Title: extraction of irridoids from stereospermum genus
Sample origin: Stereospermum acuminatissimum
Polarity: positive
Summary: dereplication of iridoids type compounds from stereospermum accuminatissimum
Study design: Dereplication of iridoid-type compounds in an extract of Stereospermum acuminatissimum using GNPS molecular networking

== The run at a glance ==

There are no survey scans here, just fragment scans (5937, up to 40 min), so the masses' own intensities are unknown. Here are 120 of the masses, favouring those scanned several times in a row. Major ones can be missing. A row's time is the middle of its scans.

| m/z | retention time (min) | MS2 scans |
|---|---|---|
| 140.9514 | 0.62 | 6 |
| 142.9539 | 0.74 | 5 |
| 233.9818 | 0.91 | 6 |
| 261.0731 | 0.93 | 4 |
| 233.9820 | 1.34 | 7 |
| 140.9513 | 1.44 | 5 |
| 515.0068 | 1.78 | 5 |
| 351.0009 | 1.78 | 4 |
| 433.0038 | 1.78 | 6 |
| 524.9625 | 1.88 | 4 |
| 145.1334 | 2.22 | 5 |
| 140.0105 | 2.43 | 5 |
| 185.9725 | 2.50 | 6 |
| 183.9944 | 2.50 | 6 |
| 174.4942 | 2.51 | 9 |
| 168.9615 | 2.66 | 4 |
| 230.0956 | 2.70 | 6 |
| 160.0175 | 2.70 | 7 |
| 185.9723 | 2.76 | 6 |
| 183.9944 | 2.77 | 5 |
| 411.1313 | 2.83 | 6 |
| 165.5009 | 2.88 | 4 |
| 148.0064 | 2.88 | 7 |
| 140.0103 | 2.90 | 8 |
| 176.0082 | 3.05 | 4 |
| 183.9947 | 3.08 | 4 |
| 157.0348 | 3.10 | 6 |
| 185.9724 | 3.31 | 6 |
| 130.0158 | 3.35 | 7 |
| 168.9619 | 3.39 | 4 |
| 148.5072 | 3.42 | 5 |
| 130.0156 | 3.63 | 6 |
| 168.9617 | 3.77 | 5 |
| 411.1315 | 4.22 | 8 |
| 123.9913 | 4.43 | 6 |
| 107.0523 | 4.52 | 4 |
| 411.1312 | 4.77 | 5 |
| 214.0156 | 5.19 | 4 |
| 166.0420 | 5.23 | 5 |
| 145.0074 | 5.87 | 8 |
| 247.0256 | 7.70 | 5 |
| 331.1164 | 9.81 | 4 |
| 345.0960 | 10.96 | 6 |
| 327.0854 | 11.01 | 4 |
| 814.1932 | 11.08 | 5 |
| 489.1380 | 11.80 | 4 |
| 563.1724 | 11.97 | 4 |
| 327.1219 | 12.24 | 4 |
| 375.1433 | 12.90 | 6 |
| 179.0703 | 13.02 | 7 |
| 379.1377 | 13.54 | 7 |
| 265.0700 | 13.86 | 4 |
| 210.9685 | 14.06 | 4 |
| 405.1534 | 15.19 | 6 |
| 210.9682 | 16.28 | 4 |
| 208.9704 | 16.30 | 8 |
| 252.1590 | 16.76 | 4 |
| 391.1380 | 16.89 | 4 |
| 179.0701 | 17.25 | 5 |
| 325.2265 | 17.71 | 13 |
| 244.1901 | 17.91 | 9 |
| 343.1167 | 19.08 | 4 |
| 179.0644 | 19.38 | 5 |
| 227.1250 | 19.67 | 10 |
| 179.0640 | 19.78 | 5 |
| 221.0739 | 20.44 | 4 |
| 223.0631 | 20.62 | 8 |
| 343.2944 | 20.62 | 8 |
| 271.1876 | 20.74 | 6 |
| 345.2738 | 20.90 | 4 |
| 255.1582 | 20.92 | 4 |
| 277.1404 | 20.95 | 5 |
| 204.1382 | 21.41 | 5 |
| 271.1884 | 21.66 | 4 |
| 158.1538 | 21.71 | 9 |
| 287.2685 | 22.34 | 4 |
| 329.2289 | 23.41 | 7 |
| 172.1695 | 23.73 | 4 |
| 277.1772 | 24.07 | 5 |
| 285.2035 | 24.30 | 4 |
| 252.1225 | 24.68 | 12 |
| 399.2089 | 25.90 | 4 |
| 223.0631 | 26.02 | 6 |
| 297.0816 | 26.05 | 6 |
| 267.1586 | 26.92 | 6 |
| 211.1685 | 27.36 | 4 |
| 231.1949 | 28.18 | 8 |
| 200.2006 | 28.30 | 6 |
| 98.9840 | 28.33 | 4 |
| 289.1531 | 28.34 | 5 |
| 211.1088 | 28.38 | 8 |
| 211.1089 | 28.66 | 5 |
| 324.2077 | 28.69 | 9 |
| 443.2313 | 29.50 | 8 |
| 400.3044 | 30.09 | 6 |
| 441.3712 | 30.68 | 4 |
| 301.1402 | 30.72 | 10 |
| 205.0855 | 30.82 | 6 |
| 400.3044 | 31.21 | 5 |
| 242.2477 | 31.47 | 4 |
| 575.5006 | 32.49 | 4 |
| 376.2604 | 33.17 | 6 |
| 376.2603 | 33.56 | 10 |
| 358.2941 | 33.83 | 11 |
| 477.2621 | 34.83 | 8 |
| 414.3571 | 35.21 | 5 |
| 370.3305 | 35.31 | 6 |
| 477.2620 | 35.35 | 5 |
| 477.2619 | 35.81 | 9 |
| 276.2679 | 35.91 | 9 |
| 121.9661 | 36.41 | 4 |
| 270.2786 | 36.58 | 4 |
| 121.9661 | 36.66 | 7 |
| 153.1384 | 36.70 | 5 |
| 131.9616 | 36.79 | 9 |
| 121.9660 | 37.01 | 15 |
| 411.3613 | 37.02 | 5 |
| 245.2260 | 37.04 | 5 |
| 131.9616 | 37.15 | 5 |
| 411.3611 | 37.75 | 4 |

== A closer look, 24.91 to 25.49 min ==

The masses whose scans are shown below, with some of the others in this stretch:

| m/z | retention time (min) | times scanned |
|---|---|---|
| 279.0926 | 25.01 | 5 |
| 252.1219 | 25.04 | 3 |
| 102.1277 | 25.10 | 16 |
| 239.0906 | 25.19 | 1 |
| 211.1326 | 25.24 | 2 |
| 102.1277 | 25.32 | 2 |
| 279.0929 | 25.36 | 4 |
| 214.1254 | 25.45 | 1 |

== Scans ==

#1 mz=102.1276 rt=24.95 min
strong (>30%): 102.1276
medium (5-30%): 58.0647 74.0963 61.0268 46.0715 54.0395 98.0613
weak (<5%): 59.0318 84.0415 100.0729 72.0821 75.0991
Likely formula C6H15N ([M+H]+, ion C6H16N+).

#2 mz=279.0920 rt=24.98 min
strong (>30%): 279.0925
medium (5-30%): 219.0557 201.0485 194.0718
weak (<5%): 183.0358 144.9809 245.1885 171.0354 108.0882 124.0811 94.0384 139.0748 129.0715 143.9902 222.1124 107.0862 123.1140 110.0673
Ion formula probably C18H16OP+.

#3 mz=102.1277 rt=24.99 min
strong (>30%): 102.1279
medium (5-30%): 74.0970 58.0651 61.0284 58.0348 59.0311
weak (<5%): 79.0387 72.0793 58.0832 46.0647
Likely formula C6H15N ([M+H]+, ion C6H16N+). Confidence 0.95. Likely class: Organonitrogen compounds.
Assigned peaks:
- 102.1279 precursor
- 74.0970 C4H12N+ (C2H4 lost)
- 58.0651 C3H8N+ (C3H8 lost)
- 46.0647 C2H8N+ (C4H8 lost)
Candidates for C6H15N [M+H]+, with the chance of each:
- 0.38 Triethylamine, CCN(CC)CC
- 0.62 not listed

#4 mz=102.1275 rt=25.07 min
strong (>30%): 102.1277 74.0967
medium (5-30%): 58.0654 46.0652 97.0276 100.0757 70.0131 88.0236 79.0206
Tentatively Triethylamine, CCN(CC)CC or a related isomer (C6H15N, [M+H]+). Confidence 0.50. Likely class: Organonitrogen compounds.
Assigned peaks:
- 102.1277 precursor
- 74.0967 C4H12N+ (C2H4 lost)
- 58.0654 C3H8N+ (C3H8 lost)
- 46.0652 C2H8N+ (C4H8 lost)
Candidates for C6H15N [M+H]+, with the chance of each:
- 0.46 Triethylamine, CCN(CC)CC
- 0.54 not listed

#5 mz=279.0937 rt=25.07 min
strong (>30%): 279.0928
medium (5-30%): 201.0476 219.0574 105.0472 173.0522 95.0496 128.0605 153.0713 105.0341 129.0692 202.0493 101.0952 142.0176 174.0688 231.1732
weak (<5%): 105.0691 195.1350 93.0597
Ion formula probably C18H16OP+. This scan alone may not settle the call.

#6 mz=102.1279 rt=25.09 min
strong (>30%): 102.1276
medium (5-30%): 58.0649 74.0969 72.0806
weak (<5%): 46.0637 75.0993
Tentatively Triethylamine, CCN(CC)CC or a related isomer (C6H15N, [M+H]+). Confidence 0.50. Likely class: Organonitrogen compounds.
Assigned peaks:
- 102.1276 precursor
- 74.0969 C4H12N+ (C2H4 lost)
- 72.0806 C4H10N+ (C2H6 lost)
- 58.0649 C3H8N+ (C3H8 lost)
Candidates for C6H15N [M+H]+, with the chance of each:
- 0.48 Triethylamine, CCN(CC)CC
- 0.52 not listed

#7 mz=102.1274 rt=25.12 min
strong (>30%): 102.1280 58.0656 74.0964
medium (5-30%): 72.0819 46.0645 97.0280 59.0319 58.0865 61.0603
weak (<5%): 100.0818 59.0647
[M+H]+ of C6H15N; best candidate, uncertain: Triethylamine, CCN(CC)CC. Confidence 0.61. Likely class: Organonitrogen compounds. This scan alone may not settle the call.
Assigned peaks:
- 102.1280 precursor
- 74.0964 C4H12N+ (C2H4 lost)
- 58.0656 C3H8N+ (C3H8 lost)
- 46.0645 C2H8N+ (C4H8 lost)
Candidates for C6H15N [M+H]+, with the chance of each:
- 0.61 Triethylamine, CCN(CC)CC
- 0.39 not listed

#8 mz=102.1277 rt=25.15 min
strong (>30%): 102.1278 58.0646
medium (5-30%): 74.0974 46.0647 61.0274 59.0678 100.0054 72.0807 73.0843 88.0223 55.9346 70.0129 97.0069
[M+H]+ of C6H15N; best candidate, uncertain: Triethylamine, CCN(CC)CC. Confidence 0.61. Likely class: Organonitrogen compounds. This scan alone may not settle the call.
Assigned peaks:
- 102.1278 precursor
- 74.0974 C4H12N+ (C2H4 lost)
- 72.0807 C4H10N+ (C2H6 lost)
- 58.0646 C3H8N+ (C3H8 lost)
- 46.0647 C2H8N+ (C4H8 lost)
Candidates for C6H15N [M+H]+, with the chance of each:
- 0.61 Triethylamine, CCN(CC)CC
- 0.39 not listed

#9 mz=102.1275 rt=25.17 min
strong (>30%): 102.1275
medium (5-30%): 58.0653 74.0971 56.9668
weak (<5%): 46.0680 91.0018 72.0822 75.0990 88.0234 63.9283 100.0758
Likely formula C6H15N ([M+H]+, ion C6H16N+). Confidence 0.91. Likely class: Organonitrogen compounds.
Assigned peaks:
- 102.1275 precursor
- 74.0971 C4H12N+ (C2H4 lost)
- 58.0653 C3H8N+ (C3H8 lost)
Candidates for C6H15N [M+H]+, with the chance of each:
- 0.37 Triethylamine, CCN(CC)CC
- 0.63 not listed

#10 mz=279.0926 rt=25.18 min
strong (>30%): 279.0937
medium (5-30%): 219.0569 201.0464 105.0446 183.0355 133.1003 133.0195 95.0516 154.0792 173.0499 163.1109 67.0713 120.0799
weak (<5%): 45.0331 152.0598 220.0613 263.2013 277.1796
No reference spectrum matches. Formula: undetermined. Neutral losses: C6H6 to 201.0464. Small ions: 105.0446 C6H5N2+, 45.0331 C2H5O+.

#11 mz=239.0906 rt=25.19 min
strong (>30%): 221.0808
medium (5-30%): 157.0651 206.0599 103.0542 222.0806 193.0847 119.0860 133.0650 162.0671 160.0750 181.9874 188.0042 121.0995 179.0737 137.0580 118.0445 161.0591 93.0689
Ion formula C12H15O5+; adduct and structure open. Confidence 0.99.
Assigned peaks:
- 221.0808 C12H13O4+ (H2O lost)
- 162.0671 C10H10O2+•
- 161.0591 C10H9O2+ (C2H6O3 lost)
- 157.0651 C11H9O+
- 133.0650 C9H9O+
- 119.0860 C9H11+
- 103.0542 C8H7+

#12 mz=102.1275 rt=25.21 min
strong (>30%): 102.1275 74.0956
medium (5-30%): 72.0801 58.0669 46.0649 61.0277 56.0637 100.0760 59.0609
[M+H]+ of C6H15N; best candidate, uncertain: Triethylamine, CCN(CC)CC. Confidence 0.67. Likely class: Organonitrogen compounds. This scan alone may not settle the call.
Assigned peaks:
- 102.1275 precursor
- 74.0956 C4H12N+ (C2H4 lost)
- 72.0801 C4H10N+ (C2H6 lost)
- 46.0649 C2H8N+ (C4H8 lost)
Candidates for C6H15N [M+H]+, with the chance of each:
- 0.67 Triethylamine, CCN(CC)CC
- 0.04 hexylamine, CCCCCCN
- 0.29 not listed

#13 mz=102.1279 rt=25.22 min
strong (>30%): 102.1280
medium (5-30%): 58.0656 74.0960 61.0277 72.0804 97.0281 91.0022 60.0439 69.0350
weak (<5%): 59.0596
Likely formula C6H15N ([M+H]+, ion C6H16N+). Confidence 0.93. Likely class: Organonitrogen compounds.
Assigned peaks:
- 102.1280 precursor
- 74.0960 C4H12N+ (C2H4 lost)
- 72.0804 C4H10N+ (C2H6 lost)
- 58.0656 C3H8N+ (C3H8 lost)
Candidates for C6H15N [M+H]+, with the chance of each:
- 0.40 Triethylamine, CCN(CC)CC
- 0.05 hexylamine, CCCCCCN
- 0.55 not listed

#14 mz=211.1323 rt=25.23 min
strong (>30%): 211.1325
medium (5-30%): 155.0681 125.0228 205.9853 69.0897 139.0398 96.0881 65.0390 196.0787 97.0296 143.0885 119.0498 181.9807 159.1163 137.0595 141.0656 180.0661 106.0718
Ion formula probably C12H19O3+.

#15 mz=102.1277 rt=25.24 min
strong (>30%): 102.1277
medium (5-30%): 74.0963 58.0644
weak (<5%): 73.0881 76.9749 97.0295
Likely formula C6H15N ([M+H]+, ion C6H16N+). Confidence 0.83. Likely class: Organonitrogen compounds.
Assigned peaks:
- 102.1277 precursor
- 74.0963 C4H12N+ (C2H4 lost)
- 58.0644 C3H8N+ (C3H8 lost)
Candidates for C6H15N [M+H]+, with the chance of each:
- 0.30 Triethylamine, CCN(CC)CC
- 0.09 hexylamine, CCCCCCN
- 0.61 not listed

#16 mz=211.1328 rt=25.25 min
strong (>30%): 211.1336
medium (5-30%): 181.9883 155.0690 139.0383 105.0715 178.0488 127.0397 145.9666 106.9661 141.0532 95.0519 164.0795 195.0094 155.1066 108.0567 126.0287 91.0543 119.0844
Ion formula probably C12H19O3+. This scan alone may not settle the call.

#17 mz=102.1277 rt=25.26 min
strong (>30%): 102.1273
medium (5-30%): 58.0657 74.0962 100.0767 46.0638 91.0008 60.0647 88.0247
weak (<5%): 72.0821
[M+H]+ of C6H15N, probably Triethylamine, CCN(CC)CC. Confidence 0.78. Likely class: Organonitrogen compounds. This scan alone may not settle the call.
Assigned peaks:
- 102.1273 precursor
- 74.0962 C4H12N+ (C2H4 lost)
- 58.0657 C3H8N+ (C3H8 lost)
Candidates for C6H15N [M+H]+, with the chance of each:
- 0.78 Triethylamine, CCN(CC)CC
- 0.22 not listed

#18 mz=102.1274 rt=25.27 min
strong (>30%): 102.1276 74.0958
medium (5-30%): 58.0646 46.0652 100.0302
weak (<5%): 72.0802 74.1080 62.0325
Likely formula C6H15N ([M+H]+, ion C6H16N+). Confidence 0.87. Likely class: Organonitrogen compounds.
Assigned peaks:
- 102.1276 precursor
- 74.0958 C4H12N+ (C2H4 lost)
- 72.0802 C4H10N+ (C2H6 lost)
- 58.0646 C3H8N+ (C3H8 lost)
- 46.0652 C2H8N+ (C4H8 lost)
Candidates for C6H15N [M+H]+, with the chance of each:
- 0.47 Triethylamine, CCN(CC)CC
- 0.53 not listed

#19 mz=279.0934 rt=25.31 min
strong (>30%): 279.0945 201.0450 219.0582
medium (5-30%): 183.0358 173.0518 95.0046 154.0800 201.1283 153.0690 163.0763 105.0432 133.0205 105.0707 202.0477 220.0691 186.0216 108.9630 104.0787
Ion formula probably C18H16OP+.

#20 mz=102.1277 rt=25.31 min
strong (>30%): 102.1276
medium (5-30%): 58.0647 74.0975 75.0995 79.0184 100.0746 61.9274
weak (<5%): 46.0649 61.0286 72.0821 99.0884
Ion formula C6H16N+; adduct and structure open. This scan alone may not settle the call.

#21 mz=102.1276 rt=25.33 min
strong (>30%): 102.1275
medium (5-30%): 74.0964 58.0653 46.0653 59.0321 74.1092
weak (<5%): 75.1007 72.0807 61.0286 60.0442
Likely formula C6H15N ([M+H]+, ion C6H16N+). Confidence 0.83. Likely class: Organonitrogen compounds.
Assigned peaks:
- 102.1275 precursor
- 74.0964 C4H12N+ (C2H4 lost)
- 72.0807 C4H10N+ (C2H6 lost)
- 58.0653 C3H8N+ (C3H8 lost)
- 46.0653 C2H8N+ (C4H8 lost)
Candidates for C6H15N [M+H]+, with the chance of each:
- 0.45 Triethylamine, CCN(CC)CC
- 0.55 not listed

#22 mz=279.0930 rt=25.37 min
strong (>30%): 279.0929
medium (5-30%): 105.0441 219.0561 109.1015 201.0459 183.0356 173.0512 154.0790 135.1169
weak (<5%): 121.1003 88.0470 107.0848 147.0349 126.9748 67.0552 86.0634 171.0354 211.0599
Ion formula probably C18H16OP+.

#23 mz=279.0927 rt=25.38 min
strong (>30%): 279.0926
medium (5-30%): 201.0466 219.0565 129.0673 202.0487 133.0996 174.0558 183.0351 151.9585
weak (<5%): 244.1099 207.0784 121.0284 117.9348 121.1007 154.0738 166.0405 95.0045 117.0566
[M+H]+ of C18H15OP; best candidate, uncertain: Triphenylphosphine oxide, O=P(c1ccccc1)(c1ccccc1)c1ccccc1.

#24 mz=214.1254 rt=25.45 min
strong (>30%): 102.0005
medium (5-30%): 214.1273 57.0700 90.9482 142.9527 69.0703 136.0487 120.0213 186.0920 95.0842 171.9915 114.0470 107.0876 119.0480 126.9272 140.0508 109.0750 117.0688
[M+H]+ of C11H19NOS; best candidate, uncertain: Octhilinone, CCCCCCCCn1sccc1=O. Confidence 0.62. Likely class: Heteroaromatic compounds.
Assigned peaks:
- 214.1273 precursor
- 102.0005 C3H4NOS+
- 69.0703 C5H9+
- 57.0700 C4H9+
Candidates for C11H19NOS [M+H]+, with the chance of each:
- 0.62 Octhilinone, CCCCCCCCn1sccc1=O
- 0.38 not listed

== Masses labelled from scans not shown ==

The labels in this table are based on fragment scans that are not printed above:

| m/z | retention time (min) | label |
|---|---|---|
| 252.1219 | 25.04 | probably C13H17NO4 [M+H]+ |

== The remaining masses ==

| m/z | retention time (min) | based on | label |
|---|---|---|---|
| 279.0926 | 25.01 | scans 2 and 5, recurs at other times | tentatively C18H16OP+ (perhaps background, or a peak's tail) |
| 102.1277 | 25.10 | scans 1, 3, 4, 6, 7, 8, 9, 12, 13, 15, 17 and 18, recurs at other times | likely Triethylamine, C6H15N [M+H]+, usually a lab contaminant (perhaps background, or a peak's tail) |
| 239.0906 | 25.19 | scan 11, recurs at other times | C12H15O5+ (perhaps background, or a peak's tail) |
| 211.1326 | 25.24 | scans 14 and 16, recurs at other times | tentatively C12H19O3+ (perhaps background, or a peak's tail) |
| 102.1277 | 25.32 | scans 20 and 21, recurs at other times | probably C6H15N [M+H]+ (perhaps background, or a peak's tail) |
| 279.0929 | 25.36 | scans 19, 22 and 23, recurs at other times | tentatively Triphenylphosphine oxide, C18H15OP [M+H]+, usually a lab contaminant (perhaps background, or a peak's tail) |
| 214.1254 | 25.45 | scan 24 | tentatively Octhilinone, C11H19NOS [M+H]+, usually a lab contaminant |